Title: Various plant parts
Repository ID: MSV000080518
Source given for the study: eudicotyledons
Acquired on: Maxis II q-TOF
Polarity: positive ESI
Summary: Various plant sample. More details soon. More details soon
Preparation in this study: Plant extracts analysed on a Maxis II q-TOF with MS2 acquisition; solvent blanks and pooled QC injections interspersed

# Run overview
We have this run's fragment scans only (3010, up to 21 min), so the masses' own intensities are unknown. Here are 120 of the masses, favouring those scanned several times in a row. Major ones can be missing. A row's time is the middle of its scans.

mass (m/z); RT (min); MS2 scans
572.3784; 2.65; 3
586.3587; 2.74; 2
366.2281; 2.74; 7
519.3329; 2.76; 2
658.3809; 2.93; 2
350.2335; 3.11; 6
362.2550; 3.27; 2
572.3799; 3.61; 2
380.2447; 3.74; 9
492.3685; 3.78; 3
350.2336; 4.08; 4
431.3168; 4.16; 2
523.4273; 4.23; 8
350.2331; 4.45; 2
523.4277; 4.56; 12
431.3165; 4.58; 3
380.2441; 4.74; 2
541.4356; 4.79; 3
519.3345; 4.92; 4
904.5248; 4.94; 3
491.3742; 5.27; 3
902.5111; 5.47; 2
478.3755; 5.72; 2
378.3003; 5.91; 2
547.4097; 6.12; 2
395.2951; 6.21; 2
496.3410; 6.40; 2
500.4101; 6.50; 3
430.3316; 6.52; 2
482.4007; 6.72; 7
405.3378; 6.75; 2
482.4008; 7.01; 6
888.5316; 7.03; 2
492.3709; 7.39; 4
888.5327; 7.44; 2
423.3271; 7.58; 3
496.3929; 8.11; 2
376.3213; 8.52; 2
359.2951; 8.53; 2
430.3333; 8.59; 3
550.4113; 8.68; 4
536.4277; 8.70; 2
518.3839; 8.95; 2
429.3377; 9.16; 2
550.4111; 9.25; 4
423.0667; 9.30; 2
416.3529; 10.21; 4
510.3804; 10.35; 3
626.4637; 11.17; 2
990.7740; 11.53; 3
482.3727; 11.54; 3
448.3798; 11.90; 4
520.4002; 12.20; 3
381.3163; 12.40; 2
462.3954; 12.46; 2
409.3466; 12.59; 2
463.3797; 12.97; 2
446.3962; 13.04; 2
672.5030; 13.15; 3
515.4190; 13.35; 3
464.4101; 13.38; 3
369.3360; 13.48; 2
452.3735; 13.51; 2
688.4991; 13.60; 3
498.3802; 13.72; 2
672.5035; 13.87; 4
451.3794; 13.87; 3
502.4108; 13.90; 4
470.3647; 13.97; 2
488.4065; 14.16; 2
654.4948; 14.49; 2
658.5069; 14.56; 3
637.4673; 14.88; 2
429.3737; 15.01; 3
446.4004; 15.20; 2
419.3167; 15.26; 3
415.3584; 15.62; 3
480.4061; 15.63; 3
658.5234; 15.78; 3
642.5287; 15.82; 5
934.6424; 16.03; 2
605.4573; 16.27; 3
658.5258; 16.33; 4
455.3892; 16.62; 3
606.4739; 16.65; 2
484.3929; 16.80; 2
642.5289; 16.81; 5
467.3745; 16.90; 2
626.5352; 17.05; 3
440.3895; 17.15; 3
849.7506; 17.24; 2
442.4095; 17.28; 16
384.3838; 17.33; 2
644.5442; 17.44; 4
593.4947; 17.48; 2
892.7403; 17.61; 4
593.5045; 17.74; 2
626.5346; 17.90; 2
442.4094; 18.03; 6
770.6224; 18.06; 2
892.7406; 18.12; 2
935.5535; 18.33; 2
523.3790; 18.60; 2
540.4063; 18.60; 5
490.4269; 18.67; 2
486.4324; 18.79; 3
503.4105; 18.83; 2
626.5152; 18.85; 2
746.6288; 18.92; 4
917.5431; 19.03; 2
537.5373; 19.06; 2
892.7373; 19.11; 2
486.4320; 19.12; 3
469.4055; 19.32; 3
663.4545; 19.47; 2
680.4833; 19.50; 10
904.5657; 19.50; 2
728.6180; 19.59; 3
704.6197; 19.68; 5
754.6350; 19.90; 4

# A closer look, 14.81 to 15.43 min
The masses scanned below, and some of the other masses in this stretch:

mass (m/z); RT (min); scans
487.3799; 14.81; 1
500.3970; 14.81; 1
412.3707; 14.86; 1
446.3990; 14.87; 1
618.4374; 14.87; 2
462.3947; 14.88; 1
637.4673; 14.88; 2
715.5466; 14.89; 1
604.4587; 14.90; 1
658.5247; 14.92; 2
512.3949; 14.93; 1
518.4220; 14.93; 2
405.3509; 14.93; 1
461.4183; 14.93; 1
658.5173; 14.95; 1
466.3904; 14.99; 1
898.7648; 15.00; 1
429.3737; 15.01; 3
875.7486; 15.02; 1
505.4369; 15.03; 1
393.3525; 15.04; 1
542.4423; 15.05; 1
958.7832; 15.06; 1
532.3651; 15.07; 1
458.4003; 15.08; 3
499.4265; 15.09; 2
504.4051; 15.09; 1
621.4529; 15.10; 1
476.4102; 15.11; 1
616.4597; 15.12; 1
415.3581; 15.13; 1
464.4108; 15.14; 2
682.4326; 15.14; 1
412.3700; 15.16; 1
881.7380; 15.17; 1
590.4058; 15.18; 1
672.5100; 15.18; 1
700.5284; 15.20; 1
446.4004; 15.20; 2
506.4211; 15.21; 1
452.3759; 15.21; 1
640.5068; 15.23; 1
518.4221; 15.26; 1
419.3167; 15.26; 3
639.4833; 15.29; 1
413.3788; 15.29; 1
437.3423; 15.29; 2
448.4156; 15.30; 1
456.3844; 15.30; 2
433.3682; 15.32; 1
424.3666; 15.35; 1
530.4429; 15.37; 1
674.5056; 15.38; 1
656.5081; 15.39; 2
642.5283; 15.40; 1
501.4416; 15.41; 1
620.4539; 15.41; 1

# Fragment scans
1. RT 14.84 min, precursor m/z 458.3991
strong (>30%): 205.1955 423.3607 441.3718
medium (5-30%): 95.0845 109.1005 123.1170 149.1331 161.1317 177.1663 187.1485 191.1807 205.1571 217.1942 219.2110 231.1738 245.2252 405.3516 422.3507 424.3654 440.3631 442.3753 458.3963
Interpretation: Fragments: 441.3718 C30H49O2+, 423.3607 C30H47O+, 405.3516 C30H45+, 205.1955 C15H25+. Likely formula C30H48O2 ([M+NH4]+, ion C30H52NO2+).

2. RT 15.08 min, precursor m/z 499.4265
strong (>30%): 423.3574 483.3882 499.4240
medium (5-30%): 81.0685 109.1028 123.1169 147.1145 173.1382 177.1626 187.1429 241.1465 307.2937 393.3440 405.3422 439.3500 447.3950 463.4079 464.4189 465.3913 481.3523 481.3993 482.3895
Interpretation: Unknown.

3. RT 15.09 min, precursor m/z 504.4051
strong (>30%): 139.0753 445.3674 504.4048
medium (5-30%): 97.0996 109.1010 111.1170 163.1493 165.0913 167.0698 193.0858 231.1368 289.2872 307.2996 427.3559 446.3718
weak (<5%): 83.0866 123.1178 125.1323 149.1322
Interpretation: Tentative composition C31H54NO4+.

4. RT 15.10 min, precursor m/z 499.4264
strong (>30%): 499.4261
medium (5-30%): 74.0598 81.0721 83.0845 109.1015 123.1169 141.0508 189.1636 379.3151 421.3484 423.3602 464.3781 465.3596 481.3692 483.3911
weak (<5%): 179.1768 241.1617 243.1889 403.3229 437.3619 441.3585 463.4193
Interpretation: Tentative formulas, best first: C32H55N2O2+, score 0.33. Fragments with one fitting formula: 109.1015 C8H13+, 74.0598 C3H8NO+.

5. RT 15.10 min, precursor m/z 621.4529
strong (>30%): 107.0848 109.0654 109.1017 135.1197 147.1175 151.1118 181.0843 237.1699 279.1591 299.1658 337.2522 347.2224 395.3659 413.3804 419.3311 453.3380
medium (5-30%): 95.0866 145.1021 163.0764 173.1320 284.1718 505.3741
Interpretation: Tentative composition C40H61O5+.

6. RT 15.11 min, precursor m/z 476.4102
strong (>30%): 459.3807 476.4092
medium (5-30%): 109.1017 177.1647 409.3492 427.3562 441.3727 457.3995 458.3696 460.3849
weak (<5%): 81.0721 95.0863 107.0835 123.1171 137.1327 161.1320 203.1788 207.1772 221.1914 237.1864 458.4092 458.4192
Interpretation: Tentative composition C30H54NO3+. Another ion of the same compound would help confirm this.

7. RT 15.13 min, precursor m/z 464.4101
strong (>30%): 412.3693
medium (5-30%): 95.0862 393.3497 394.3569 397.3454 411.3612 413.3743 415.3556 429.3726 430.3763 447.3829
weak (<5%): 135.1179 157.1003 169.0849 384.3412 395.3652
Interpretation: Assigned product ions: 447.3829 C29H51O3+, 429.3726 C29H49O2+, 397.3454 C28H45O+. Composition C29H54NO3+; not identified further. Likely class: Steroids and steroid derivatives.

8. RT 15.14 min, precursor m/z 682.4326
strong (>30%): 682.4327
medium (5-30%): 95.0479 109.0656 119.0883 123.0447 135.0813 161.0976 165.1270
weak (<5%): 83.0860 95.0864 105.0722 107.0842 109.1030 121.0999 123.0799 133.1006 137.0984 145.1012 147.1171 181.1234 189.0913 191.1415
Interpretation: Fragments with one fitting formula: 145.1012 C11H13+, 123.0447 C7H7O2+, 109.0656 C7H9O+, 83.0860 C6H11+.

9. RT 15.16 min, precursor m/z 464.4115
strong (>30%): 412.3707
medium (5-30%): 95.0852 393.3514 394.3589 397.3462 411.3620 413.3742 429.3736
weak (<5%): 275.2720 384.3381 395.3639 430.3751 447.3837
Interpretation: Fragment formulas: 447.3837 C29H51O3+, 429.3736 C29H49O2+, 411.3620 C29H47O+, 397.3462 C28H45O+, 393.3514 C29H45+, 95.0852 C7H11+. Likely formula C29H50O3 ([M+NH4]+, ion C29H54NO3+). Likely class: Steroids and steroid derivatives.

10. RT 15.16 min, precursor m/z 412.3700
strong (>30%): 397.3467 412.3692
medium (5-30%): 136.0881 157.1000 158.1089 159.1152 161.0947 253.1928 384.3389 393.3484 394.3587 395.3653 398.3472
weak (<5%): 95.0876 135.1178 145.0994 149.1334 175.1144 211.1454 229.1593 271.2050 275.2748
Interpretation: Neutral losses: H2O to 394.3587, C2H4 to 384.3389.

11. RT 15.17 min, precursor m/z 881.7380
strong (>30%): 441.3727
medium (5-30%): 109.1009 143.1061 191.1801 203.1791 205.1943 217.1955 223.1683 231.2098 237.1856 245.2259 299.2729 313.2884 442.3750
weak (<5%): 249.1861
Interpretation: Tentative composition C60H97O4+. This scan alone may not settle the call.

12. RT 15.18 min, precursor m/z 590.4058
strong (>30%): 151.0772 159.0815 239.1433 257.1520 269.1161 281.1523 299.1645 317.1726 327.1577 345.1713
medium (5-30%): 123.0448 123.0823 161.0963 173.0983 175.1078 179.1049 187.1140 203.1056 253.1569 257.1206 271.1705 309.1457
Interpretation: Tentative composition C34H56NO7+.

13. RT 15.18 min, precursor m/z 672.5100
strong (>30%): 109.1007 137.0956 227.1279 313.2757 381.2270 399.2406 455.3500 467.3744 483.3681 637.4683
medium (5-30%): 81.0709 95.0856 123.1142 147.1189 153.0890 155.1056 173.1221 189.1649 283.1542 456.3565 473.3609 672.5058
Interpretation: Fragments with one fitting formula: 109.1007 C8H13+, 95.0856 C7H11+.

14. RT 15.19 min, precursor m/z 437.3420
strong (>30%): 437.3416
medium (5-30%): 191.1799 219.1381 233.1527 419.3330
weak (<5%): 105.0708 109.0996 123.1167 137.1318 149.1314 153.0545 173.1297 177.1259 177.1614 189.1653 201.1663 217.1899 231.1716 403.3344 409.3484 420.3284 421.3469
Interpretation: Assigned ions: 419.3330 C30H43O+, 409.3484 C29H45O+, 233.1527 C15H21O2+, 219.1381 C14H19O2+, 191.1799 C14H23+, 105.0708 C8H9+. Tentative composition C30H45O2+.

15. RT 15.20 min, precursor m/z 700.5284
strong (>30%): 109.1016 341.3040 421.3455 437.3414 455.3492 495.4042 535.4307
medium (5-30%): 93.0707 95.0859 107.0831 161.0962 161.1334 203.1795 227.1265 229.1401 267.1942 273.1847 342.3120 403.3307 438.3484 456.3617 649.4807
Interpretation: Tentative formulas, best first: C39H75NO7P+, score 0.78. Top candidate: [M+H]+ of C39H74NO7P. Under C39H75NO7P+: peaks explained: 455.3492 C23H52O6P+, 421.3455 C23H50O4P+, 341.3040 C21H41O3+, 227.1265 C12H19O4+, 109.1016 C8H13+, 95.0859 C7H11+.

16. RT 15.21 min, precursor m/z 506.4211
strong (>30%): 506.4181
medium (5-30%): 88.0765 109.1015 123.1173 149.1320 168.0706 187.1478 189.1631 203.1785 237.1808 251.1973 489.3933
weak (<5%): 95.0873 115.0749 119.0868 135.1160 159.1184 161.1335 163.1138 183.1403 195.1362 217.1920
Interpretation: Tentative composition C31H56NO4+.

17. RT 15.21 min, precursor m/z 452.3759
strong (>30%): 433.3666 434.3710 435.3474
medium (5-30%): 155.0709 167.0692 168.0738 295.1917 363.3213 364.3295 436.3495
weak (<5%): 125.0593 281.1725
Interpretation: Neutral losses: NH3 to 435.3474. Fragments with one fitting formula: 155.0709 C8H11O3+.

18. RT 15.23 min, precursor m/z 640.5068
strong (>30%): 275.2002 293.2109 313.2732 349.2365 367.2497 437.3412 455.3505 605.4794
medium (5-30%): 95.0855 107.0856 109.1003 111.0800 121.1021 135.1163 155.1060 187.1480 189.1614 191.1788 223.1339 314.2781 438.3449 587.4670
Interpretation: Fragments with one fitting formula: 109.1003 C8H13+, 107.0856 C8H11+, 95.0855 C7H11+.

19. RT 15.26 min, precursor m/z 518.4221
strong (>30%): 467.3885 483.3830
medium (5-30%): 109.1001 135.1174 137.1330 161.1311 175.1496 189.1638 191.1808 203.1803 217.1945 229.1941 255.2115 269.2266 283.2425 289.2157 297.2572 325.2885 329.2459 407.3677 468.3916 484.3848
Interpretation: Fragments: 483.3830 C32H51O3+, 407.3677 C30H47+. Likely formula C32H52O4 ([M+NH4]+, ion C32H56NO4+).

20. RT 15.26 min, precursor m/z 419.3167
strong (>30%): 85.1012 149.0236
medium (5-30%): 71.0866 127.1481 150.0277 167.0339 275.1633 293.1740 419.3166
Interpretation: [M+H]+ of C26H42O4; a weak lead is Diisononyl phthalate, CC(C)CCCCCCOC(=O)c1ccccc1C(=O)OCCCCCCC(C)C or something close to it. Likely class: Benzene and substituted derivatives.

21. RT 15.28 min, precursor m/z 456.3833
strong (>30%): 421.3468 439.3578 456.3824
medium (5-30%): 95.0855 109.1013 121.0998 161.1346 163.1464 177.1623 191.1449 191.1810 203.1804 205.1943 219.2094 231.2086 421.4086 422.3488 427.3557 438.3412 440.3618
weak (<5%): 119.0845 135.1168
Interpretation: Likely formula C30H46O2 ([M+NH4]+, ion C30H50NO2+). This scan alone may not settle the call.

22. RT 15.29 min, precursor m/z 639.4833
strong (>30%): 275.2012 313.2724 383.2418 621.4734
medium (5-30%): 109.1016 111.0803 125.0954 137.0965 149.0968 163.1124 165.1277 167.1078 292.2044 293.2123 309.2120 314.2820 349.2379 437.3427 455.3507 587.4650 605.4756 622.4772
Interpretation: Tentative composition C37H67O8+.

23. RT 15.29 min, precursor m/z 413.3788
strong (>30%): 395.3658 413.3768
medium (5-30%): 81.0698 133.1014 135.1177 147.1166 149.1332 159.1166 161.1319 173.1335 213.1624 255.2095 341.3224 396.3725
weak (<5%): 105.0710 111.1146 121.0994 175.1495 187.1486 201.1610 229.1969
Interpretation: Assigned ions: 395.3658 C29H47+, 159.1166 C12H15+. Likely formula C29H48O ([M+H]+, ion C29H49O+).
Candidates for C29H48O [M+H]+, with the chance of each: CC(C)C(C)C1CC1C(C)C1CCC2C3=CCC4CC(O)CCC4(C)C3CCC21C 6% | CC(C)CCCC(C)C1CCC2C3=CC=C4CCC(O)CCC4(C)C(CCC21C)C3 4% | other 90%

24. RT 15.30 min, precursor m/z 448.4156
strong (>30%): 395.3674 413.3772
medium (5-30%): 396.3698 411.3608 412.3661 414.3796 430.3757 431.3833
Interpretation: Likely formula C29H50O2 ([M+NH4]+, ion C29H54NO2+). Likely class: Steroids and steroid derivatives.

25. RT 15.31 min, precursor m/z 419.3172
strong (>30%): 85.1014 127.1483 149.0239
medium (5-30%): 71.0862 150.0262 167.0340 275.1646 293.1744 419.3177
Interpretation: Fragments: 149.0239 C8H5O3+, 127.1483 C9H19+, 85.1014 C6H13+. [M+H]+ of C26H42O4; a weak lead is Diisononyl phthalate, CC(C)CCCCCCOC(=O)c1ccccc1C(=O)OCCCCCCC(C)C or something close to it. Likely class: Benzene and substituted derivatives.

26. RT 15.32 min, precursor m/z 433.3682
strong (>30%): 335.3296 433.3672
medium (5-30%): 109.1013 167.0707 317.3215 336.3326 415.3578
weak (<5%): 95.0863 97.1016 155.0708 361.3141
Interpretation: Tentative composition C28H49O3+. This scan alone may not settle the call.
Candidates for C28H48O3 [M+H]+, with the chance of each: gamma-tocopherylquinone, CC1=C(C)C(=O)C(CCC(C)(O)CCCC(C)CCCC(C)CCCC(C)C)=CC1=O 14% | beta-Tocopheryl quinone, CC1=CC(=O)C(C)=C(CCC(C)(O)CCCC(C)CCCC(C)CCCC(C)C)C1=O 5% | cathasterone, CC(C)C(C)CC(O)C(C)C1CCC2C3CC(=O)C4CC(O)CCC4(C)C3CCC12C 3% | CC(CCC(C)(O)C(C)C)C1CCC2C3CC(=O)C4CC(O)CCC4(C)C3CCC12C 3% | other 75%

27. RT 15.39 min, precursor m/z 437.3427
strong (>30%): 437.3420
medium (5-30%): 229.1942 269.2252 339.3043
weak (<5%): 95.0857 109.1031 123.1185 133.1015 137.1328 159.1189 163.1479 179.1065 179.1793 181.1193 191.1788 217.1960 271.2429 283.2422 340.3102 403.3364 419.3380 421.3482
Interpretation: Assigned ions: 339.3043 C25H39+, 271.2429 C20H31+, 269.2252 C20H29+, 229.1942 C17H25+. Tentative composition C30H45O2+.

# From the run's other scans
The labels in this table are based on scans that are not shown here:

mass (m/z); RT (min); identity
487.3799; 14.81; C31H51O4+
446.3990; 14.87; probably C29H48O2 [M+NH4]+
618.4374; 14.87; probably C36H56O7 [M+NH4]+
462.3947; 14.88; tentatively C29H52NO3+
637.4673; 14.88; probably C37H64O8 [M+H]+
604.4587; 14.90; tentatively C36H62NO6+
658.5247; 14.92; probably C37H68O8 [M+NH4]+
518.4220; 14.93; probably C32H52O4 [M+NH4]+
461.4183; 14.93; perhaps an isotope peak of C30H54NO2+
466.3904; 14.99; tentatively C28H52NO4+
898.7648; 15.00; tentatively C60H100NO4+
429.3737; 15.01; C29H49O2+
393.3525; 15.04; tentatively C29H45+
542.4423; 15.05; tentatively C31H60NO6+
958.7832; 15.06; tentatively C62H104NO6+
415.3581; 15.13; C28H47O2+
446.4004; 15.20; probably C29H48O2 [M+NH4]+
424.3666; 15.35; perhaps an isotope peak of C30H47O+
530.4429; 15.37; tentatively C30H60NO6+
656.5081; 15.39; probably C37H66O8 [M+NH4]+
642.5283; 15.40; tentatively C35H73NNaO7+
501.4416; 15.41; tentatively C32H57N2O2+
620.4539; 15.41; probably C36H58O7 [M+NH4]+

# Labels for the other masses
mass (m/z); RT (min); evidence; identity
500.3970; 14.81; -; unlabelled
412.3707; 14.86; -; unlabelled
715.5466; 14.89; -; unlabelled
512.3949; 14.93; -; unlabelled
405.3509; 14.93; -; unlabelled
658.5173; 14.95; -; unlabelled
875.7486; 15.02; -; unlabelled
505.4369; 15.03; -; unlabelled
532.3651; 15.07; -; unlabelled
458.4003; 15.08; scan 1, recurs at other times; probably C30H48O2 [M+NH4]+ (perhaps background, or a peak's tail)
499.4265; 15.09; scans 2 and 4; unlabelled
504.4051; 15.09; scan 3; tentatively C31H54NO4+
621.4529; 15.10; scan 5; tentatively C40H61O5+
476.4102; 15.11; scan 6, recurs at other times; tentatively C30H54NO3+ (perhaps background, or a peak's tail)
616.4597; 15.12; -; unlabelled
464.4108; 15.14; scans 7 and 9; probably C29H50O3 [M+NH4]+
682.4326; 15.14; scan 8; unlabelled
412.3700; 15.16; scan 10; unlabelled
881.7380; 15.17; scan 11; tentatively C60H97O4+
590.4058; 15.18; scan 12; tentatively C34H56NO7+
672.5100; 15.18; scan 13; unlabelled
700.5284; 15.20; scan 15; unlabelled
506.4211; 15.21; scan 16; tentatively C31H56NO4+
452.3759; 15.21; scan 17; unlabelled
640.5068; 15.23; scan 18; unlabelled
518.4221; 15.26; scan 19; probably C32H52O4 [M+NH4]+
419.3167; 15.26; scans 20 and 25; tentatively Diisononyl phthalate or an isomer, C26H42O4 [M+H]+, usually a lab contaminant
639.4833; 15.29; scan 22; tentatively C37H67O8+
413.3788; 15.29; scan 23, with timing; probably [M+H-H2O]+ of the molecule that gives 448.4156 (C29H50O2)
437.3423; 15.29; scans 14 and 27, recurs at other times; tentatively C30H45O2+ (perhaps background, or a peak's tail)
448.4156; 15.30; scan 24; probably C29H50O2 [M+NH4]+
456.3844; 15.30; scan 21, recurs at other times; probably C30H46O2 [M+NH4]+ (perhaps background, or a peak's tail)
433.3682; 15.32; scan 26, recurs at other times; tentatively C28H49O3+ (perhaps background, or a peak's tail)
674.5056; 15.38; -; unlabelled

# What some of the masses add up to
- At 15.30 min, 2 masses probably come from one molecule, C29H50O2: 448.4156 [M+NH4]+ and 413.3788 [M+H-H2O]+.